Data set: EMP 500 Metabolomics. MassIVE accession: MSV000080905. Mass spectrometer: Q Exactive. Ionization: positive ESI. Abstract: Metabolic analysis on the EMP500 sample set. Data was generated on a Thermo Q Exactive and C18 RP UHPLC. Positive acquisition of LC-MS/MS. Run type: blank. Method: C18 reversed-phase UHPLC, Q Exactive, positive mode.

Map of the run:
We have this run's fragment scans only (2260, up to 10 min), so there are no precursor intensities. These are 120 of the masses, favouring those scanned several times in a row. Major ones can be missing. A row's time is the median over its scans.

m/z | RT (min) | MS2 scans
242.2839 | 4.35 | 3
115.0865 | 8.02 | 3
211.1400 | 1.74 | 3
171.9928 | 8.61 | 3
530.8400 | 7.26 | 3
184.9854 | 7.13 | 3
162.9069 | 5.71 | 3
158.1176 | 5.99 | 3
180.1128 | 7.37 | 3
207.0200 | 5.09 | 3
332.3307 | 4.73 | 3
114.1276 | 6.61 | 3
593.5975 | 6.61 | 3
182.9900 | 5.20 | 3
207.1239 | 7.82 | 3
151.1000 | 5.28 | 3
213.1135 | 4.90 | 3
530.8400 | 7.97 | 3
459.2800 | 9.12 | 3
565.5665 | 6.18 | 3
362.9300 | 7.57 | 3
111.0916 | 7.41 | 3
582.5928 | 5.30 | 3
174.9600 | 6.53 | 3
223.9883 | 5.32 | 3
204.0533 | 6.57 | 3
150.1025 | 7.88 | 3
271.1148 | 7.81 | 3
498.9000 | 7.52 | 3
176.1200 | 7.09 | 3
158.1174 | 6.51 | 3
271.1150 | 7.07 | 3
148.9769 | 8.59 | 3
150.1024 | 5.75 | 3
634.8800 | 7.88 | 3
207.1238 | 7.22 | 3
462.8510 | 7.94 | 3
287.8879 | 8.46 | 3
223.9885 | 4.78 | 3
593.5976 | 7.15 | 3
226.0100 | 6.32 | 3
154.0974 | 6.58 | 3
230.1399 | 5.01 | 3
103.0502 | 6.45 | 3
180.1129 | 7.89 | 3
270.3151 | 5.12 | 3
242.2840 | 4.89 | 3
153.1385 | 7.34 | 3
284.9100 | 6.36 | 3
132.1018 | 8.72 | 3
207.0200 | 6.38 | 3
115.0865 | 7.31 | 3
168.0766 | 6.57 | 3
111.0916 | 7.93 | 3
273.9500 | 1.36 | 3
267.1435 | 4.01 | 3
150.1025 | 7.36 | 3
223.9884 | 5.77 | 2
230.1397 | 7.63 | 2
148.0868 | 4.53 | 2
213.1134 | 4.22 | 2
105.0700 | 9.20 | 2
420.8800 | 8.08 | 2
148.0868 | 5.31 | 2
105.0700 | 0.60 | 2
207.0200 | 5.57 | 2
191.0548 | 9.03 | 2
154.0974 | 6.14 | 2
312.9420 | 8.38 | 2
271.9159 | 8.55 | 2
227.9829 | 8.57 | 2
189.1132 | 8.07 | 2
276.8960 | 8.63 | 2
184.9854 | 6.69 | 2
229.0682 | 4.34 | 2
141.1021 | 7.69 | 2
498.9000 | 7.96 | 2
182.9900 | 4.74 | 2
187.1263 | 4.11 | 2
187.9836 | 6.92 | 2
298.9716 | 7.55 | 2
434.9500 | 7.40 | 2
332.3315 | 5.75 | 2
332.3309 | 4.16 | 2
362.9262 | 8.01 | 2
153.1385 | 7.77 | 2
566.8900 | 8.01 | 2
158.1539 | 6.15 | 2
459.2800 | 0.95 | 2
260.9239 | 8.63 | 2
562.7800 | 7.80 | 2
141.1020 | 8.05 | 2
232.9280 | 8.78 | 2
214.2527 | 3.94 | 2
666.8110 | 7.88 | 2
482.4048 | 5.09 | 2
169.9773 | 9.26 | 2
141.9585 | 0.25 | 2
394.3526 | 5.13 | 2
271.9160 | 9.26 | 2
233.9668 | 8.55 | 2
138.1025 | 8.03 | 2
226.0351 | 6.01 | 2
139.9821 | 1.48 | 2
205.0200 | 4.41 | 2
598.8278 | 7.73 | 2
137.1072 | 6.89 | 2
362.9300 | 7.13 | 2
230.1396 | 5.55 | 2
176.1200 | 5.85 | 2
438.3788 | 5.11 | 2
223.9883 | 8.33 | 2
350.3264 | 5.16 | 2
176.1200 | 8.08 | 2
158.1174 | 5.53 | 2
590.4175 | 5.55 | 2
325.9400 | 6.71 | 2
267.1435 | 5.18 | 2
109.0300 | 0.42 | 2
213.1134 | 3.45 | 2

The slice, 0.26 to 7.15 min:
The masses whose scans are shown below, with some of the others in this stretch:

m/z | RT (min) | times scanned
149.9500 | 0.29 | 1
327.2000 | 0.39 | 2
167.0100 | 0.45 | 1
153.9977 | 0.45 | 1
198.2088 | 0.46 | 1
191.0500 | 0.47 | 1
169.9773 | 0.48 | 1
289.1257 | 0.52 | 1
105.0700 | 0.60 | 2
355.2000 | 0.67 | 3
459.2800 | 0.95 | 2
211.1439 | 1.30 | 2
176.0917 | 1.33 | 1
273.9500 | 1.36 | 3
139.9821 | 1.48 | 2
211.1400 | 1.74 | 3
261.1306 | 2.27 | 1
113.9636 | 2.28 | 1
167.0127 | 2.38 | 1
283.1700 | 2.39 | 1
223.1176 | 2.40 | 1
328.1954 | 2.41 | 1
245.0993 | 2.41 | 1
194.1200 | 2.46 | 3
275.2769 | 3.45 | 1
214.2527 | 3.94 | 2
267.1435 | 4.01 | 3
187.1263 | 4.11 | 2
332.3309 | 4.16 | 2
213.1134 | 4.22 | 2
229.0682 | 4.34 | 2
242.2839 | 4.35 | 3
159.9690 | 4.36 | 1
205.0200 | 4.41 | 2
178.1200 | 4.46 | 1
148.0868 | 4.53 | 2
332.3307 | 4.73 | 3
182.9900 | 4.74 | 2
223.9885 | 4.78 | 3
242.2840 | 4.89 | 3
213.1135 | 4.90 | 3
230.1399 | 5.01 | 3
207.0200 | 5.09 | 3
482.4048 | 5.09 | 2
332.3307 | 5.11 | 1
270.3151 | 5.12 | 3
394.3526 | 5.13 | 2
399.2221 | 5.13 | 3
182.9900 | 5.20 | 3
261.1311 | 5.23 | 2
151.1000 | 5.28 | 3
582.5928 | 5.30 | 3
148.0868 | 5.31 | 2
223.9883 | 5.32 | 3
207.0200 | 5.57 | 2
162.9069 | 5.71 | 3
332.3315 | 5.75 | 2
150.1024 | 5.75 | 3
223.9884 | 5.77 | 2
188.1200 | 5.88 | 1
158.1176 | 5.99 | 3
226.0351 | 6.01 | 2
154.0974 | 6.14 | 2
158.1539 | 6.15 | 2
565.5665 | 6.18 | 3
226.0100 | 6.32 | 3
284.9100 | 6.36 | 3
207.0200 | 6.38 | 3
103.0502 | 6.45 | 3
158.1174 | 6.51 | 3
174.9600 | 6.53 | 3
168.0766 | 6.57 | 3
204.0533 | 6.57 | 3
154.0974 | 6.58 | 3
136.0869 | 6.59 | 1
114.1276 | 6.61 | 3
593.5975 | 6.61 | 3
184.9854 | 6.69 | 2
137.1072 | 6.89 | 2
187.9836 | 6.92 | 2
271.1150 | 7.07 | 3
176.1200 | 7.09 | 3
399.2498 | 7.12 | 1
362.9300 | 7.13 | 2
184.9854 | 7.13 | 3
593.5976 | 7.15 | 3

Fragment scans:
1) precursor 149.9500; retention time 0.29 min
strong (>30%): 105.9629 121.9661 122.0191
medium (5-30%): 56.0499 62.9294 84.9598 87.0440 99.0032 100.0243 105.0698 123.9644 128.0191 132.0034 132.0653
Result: No confident match or formula.

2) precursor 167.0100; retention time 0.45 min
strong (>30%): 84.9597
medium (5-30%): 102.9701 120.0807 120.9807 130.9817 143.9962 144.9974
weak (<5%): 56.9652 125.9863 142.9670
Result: Likely calcium adduct ion: CaC3H8N2O2Na+. (p = 0.86)

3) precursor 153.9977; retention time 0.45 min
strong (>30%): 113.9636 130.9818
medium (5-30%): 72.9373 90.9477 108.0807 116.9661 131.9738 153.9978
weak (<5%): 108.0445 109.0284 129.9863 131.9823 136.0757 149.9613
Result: Reads as inorganic or metal-containing ion. (p = 0.80)

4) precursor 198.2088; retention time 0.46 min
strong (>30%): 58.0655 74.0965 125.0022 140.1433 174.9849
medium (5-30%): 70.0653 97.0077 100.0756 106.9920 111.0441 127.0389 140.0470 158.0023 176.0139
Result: Small ions: 140.1433 C9H18N+.

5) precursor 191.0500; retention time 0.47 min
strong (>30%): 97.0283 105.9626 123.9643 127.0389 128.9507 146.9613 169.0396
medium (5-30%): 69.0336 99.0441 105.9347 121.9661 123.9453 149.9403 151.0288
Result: Small ions: 69.0336 C4H5O+.

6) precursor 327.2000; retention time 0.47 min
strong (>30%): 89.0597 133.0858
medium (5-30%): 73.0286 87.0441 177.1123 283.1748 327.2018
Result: [M+H]+ of C14H30O8, probably heptaethylene glycol, OCCOCCOCCOCCOCCOCCOCCO. (p = 0.74). Likely class: Organooxygen compounds.
Structure candidates for C14H30O8 [M+H]+, most likely first: heptaethylene glycol, OCCOCCOCCOCCOCCOCCOCCO (74%); other (26%)
Peak assignments: 73.0286: C3H5O2+; 87.0441: C4H7O2+; 89.0597: C4H9O2+ (*CCOCCO); 133.0858: C6H13O3+ (*CCOCCOCCO); 177.1123: C8H17O4+ (*CCOCCOCCOCCO); 283.1748: C12H27O7+ (C2H4O lost); 327.2018: precursor

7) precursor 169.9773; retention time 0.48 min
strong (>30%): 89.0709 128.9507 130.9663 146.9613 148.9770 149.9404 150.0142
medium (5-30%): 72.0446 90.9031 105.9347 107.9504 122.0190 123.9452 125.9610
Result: Reads as inorganic or metal-containing ion. (p = 0.80)

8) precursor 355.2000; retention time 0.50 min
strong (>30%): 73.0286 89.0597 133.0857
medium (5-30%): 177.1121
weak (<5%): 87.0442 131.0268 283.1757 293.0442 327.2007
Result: Small ions: 89.0597 C4H9O2+, 73.0286 C3H5O2+. Tentative formulas, best first: C17H33NaO4P+, score 0.14.

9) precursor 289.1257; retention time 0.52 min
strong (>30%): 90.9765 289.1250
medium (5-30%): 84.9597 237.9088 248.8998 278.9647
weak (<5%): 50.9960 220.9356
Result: Reads as inorganic or metal-containing ion. (p = 0.80)

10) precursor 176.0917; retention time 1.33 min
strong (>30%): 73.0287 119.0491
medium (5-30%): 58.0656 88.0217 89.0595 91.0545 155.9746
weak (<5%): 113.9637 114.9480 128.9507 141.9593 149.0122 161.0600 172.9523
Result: Ion formula probably C7H14NO4+. (p = 0.83).
Peak assignments: 58.0656: C3H8N+; 73.0287: C3H5O2+; 89.0595: C4H9O2+ (C3H5NO2 lost)

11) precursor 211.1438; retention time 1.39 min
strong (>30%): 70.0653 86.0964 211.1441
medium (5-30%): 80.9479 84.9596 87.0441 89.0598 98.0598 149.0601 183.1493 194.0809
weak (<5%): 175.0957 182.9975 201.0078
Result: Tentatively Cyclo(proline-leucine), CC(C)CC1NC(=O)C2CCCN2C1=O or a related isomer (C11H18N2O2, [M+H]+). (p = 0.53). Likely class: Carboxylic acids and derivatives.
Structure candidates for C11H18N2O2 [M+H]+, most likely first: Cyclo(proline-leucine), CC(C)CC1NC(=O)C2CCCN2C1=O (32%); other (68%)
Peak assignments: 70.0653: C4H8N+; 86.0964: C5H12N+; 87.0441: C4H7O2+; 98.0598: C5H8NO+; 183.1493: C10H19N2O+ (CO lost); 211.1441: precursor

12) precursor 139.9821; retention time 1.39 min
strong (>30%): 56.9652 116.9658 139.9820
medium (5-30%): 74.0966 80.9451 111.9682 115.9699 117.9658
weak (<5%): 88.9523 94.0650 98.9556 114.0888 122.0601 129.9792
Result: Reads as inorganic or metal-containing ion. This scan alone may not settle the call. (p = 0.78)

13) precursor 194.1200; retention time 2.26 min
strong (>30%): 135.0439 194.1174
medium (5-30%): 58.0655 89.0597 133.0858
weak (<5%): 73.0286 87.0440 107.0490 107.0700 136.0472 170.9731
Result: Likely formula C11H15NO2 ([M+H]+, ion C11H16NO2+). (p = 0.83).
Structure candidates for C11H15NO2 [M+H]+, most likely first: Butyl 4-aminobenzoate, CCCCOC(=O)c1ccc(N)cc1 (20%); pentyl pyridine-4-carboxylate, CCCCCOC(=O)c1ccncc1 (4%); other (76%)
Peak assignments: 58.0655: C3H8N+; 87.0440: C4H7O2+; 135.0439: C8H7O2+ (C3H9N lost); 194.1174: precursor

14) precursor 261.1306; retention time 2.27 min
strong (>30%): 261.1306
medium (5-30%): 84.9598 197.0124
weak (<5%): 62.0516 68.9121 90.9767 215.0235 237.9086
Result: Composition C10H22NaO6+; not identified further. Another ion of the same compound would help confirm this.

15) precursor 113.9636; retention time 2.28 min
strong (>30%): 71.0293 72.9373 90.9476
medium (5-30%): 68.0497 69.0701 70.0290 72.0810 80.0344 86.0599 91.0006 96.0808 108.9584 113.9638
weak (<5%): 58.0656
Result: Likely iron adduct ion: FeC2H4NO+. This scan alone may not settle the call. (p = 0.95)

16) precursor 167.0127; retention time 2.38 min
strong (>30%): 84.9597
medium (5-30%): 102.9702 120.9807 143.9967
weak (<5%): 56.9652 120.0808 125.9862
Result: Reads as inorganic or metal-containing ion. (p = 0.80)

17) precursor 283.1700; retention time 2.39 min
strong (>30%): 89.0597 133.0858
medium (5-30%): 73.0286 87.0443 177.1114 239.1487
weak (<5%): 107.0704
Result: Small ions: 89.0597 C4H9O2+, 87.0443 C4H7O2+, 73.0286 C3H5O2+.

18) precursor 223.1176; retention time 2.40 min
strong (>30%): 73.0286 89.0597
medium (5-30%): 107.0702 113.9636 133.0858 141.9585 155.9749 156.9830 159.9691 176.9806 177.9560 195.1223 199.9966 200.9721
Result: [M+H]+ of C9H18O6; best candidate, uncertain: 2-[2-[2-(2-hydroxyethoxy)ethoxy]ethoxy]ethyl formate, O=COCCOCCOCCOCCO. (p = 0.51). Likely class: Carboxylic acids and derivatives.
Structure candidates for C9H18O6 [M+H]+, most likely first: 2-[2-[2-(2-hydroxyethoxy)ethoxy]ethoxy]ethyl formate, O=COCCOCCOCCOCCO (51%); other (49%)
Peak assignments: 73.0286: C3H5O2+; 89.0597: C4H9O2+; 107.0702: C4H11O3+; 133.0858: C6H13O3+ (C3H6O3 lost); 195.1223: C8H19O5+ (CO lost)

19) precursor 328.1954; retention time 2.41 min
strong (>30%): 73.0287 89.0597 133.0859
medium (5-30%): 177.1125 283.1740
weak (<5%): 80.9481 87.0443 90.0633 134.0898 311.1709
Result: [M+NH4]+ of C13H26O8, probably O=COCCOCCOCCOCCOCCOCCO. (p = 0.75). Likely class: Carboxylic acids and derivatives.
Structure candidates for C13H26O8 [M+NH4]+, most likely first: O=COCCOCCOCCOCCOCCOCCO (75%); other (25%)
Peak assignments: 73.0287: C3H5O2+; 89.0597: C4H9O2+ (*CCOCCO); 133.0859: C6H13O3+ (*CCOCCOCCO); 177.1125: C8H17O4+ (*CCOCCOCCOCCO); 283.1740: C12H27O7+ (CH3NO lost)

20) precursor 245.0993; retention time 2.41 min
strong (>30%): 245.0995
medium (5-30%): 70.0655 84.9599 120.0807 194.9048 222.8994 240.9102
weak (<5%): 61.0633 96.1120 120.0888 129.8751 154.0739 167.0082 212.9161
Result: Small ions: 120.0807 C8H10N+, 70.0655 C4H8N+.

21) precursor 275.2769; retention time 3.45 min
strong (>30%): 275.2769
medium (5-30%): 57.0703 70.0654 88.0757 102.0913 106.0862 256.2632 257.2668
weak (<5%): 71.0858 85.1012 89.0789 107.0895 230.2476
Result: Ion formula probably C16H36NO2+. What was isolated is the M+1 isotope of that ion. (p = 0.61)

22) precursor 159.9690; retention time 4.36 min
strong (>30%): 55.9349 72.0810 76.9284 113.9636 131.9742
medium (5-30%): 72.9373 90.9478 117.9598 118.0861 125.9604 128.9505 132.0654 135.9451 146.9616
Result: Reads as inorganic or metal-containing ion. (p = 0.80)

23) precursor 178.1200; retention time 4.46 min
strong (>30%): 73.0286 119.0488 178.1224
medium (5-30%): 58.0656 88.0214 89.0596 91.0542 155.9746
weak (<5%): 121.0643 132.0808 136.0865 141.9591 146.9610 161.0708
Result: Small ions: 89.0596 C4H9O2+, 73.0286 C3H5O2+, 58.0656 C3H8N+.

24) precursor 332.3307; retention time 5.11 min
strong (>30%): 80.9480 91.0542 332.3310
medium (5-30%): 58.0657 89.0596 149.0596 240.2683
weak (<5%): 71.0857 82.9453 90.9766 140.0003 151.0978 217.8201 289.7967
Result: [M]+ of C23H42N; probably Benzyl-dimethyl-tetradecylammonium, CCCCCCCCCCCCCC[N+](C)(C)Cc1ccccc1 or a near isomer. (p = 0.90). Likely class: Benzene and substituted derivatives. This scan alone may not settle the call.
Peak assignments: 58.0657: C3H8N+; 71.0857: C5H11+; 91.0542: C7H7+; 240.2683: C16H34N+ (C7H8 lost); 332.3310: precursor

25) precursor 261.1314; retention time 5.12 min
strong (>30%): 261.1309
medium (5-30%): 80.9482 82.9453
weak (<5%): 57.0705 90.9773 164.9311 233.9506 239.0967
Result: Composition C10H22NaO6+; not identified further. Another ion of the same compound would help confirm this.

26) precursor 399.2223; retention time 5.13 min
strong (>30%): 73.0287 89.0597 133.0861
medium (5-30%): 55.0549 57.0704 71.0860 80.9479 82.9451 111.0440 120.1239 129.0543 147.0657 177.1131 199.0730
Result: Likely formula C17H34O10 ([M+H]+, ion C17H35O10+). (p = 0.90).
Structure candidates for C17H34O10 [M+H]+, most likely first: O=COCCOCCOCCOCCOCCOCCOCCOCCO (in silico) (17%); O=C(O)CCOCCOCCOCCOCCOCCOCCOCCO (15%); other (68%)
Peak assignments: 55.0549: C4H7+; 57.0704: C4H9+; 71.0860: C5H11+; 73.0287: C3H5O2+; 89.0597: C4H9O2+; 111.0440: C6H7O2+; 129.0543: C6H9O3+; 133.0861: C6H13O3+; 147.0657: C6H11O4+

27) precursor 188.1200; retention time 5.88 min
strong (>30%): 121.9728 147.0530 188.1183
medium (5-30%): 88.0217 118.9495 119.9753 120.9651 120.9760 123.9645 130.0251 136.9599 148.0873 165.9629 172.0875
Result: Not annotated.

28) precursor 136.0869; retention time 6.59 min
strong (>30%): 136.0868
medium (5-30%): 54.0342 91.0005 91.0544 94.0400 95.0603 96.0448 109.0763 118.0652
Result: Ion formula probably C7H10N3+.

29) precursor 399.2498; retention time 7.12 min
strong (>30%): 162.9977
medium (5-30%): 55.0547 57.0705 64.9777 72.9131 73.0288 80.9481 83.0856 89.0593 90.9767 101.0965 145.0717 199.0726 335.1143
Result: Ion formula probably C18H40O7P+. Much of the strong signal is not assigned to this ion.

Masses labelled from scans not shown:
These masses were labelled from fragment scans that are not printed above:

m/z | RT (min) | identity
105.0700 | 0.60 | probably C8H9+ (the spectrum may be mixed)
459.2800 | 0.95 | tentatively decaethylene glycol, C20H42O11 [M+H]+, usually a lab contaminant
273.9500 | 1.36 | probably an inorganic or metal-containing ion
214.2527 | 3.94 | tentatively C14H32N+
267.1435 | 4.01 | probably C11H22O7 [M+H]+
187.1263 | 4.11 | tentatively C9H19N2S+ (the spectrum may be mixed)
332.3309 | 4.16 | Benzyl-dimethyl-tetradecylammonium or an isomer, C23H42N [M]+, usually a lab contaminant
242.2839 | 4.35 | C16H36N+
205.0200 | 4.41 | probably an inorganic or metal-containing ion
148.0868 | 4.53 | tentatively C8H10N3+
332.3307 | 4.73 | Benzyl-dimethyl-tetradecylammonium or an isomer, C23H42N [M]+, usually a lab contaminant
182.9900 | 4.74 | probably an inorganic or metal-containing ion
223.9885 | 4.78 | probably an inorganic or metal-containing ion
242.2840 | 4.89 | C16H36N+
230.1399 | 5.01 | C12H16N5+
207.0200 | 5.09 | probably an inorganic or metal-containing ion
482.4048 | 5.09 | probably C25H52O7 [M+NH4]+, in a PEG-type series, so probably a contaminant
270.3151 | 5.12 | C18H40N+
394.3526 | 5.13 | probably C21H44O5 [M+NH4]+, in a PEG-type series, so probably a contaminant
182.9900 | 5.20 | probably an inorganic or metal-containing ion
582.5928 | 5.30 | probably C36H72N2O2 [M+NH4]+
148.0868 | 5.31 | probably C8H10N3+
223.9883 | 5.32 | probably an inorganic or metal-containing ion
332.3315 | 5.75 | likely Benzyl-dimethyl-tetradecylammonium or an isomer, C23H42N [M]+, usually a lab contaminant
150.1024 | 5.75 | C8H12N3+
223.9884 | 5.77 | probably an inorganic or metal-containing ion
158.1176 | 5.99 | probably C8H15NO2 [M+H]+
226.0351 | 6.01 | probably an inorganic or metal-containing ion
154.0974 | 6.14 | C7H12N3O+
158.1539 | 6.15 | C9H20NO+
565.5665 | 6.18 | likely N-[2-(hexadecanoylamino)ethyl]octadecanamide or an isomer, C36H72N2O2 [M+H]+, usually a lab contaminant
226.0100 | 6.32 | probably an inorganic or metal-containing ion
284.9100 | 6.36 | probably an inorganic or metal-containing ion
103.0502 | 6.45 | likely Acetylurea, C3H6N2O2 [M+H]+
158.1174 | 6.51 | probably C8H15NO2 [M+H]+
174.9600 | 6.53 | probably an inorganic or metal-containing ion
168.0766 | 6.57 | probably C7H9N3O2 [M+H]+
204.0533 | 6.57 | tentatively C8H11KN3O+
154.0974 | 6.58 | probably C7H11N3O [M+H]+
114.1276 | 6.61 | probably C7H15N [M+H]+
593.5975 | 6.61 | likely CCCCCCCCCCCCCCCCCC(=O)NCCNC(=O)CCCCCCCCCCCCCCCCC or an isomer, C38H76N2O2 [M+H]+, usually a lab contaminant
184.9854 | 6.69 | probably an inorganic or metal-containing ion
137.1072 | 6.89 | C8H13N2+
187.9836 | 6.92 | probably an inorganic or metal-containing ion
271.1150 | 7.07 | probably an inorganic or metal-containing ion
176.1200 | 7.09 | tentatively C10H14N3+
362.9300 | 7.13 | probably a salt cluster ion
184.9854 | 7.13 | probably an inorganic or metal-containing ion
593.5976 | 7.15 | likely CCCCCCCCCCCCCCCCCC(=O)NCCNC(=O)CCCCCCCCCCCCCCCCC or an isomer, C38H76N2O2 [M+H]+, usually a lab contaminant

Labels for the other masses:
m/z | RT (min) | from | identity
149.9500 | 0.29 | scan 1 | unknown
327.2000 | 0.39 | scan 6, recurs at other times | likely heptaethylene glycol, C14H30O8 [M+H]+, usually a lab contaminant (perhaps background, or a peak's tail)
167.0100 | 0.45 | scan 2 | probably a calcium adduct ion
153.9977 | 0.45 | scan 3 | probably an inorganic or metal-containing ion
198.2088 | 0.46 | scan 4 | unknown
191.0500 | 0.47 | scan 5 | unknown
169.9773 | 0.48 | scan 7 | probably an inorganic or metal-containing ion
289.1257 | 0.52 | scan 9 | probably an inorganic or metal-containing ion
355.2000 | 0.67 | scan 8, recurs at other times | unknown (perhaps background, or a peak's tail)
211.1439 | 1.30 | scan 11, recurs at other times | tentatively Cyclo(proline-leucine) or an isomer, C11H18N2O2 [M+H]+ (perhaps background, or a peak's tail)
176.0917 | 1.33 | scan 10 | tentatively C7H14NO4+
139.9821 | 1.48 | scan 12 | probably an inorganic or metal-containing ion
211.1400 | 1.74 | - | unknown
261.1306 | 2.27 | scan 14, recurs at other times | probably C10H22NaO6+ (perhaps background, or a peak's tail)
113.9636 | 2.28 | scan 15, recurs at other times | probably an iron adduct ion (perhaps background, or a peak's tail)
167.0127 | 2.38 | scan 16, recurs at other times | probably an inorganic or metal-containing ion (perhaps background, or a peak's tail)
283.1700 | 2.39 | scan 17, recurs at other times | unknown (perhaps background, or a peak's tail)
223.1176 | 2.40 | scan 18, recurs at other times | tentatively 2-[2-[2-(2-hydroxyethoxy)ethoxy]ethoxy]ethyl formate, C9H18O6 [M+H]+, usually a lab contaminant (perhaps background, or a peak's tail)
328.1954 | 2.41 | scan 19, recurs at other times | likely O=COCCOCCOCCOCCOCCOCCO, C13H26O8 [M+NH4]+, usually a lab contaminant (perhaps background, or a peak's tail)
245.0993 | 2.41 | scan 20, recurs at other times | unknown (perhaps background, or a peak's tail)
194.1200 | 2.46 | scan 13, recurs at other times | probably C11H15NO2 [M+H]+ (perhaps background, or a peak's tail)
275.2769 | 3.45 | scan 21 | perhaps an isotope peak of C16H36NO2+
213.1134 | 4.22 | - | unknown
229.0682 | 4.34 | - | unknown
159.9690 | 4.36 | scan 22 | probably an inorganic or metal-containing ion
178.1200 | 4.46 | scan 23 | unknown
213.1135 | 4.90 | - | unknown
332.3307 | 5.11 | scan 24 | likely Benzyl-dimethyl-tetradecylammonium or an isomer, C23H42N [M]+, usually a lab contaminant
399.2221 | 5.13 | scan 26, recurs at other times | probably C17H34O10 [M+H]+ (perhaps background, or a peak's tail)
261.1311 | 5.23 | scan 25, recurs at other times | probably C10H22NaO6+ (perhaps background, or a peak's tail)
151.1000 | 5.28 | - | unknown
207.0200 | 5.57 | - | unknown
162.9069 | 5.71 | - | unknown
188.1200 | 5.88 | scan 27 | unknown
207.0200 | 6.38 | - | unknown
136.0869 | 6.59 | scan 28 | tentatively C7H10N3+
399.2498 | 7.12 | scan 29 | tentatively C18H40O7P+ (the spectrum may be mixed)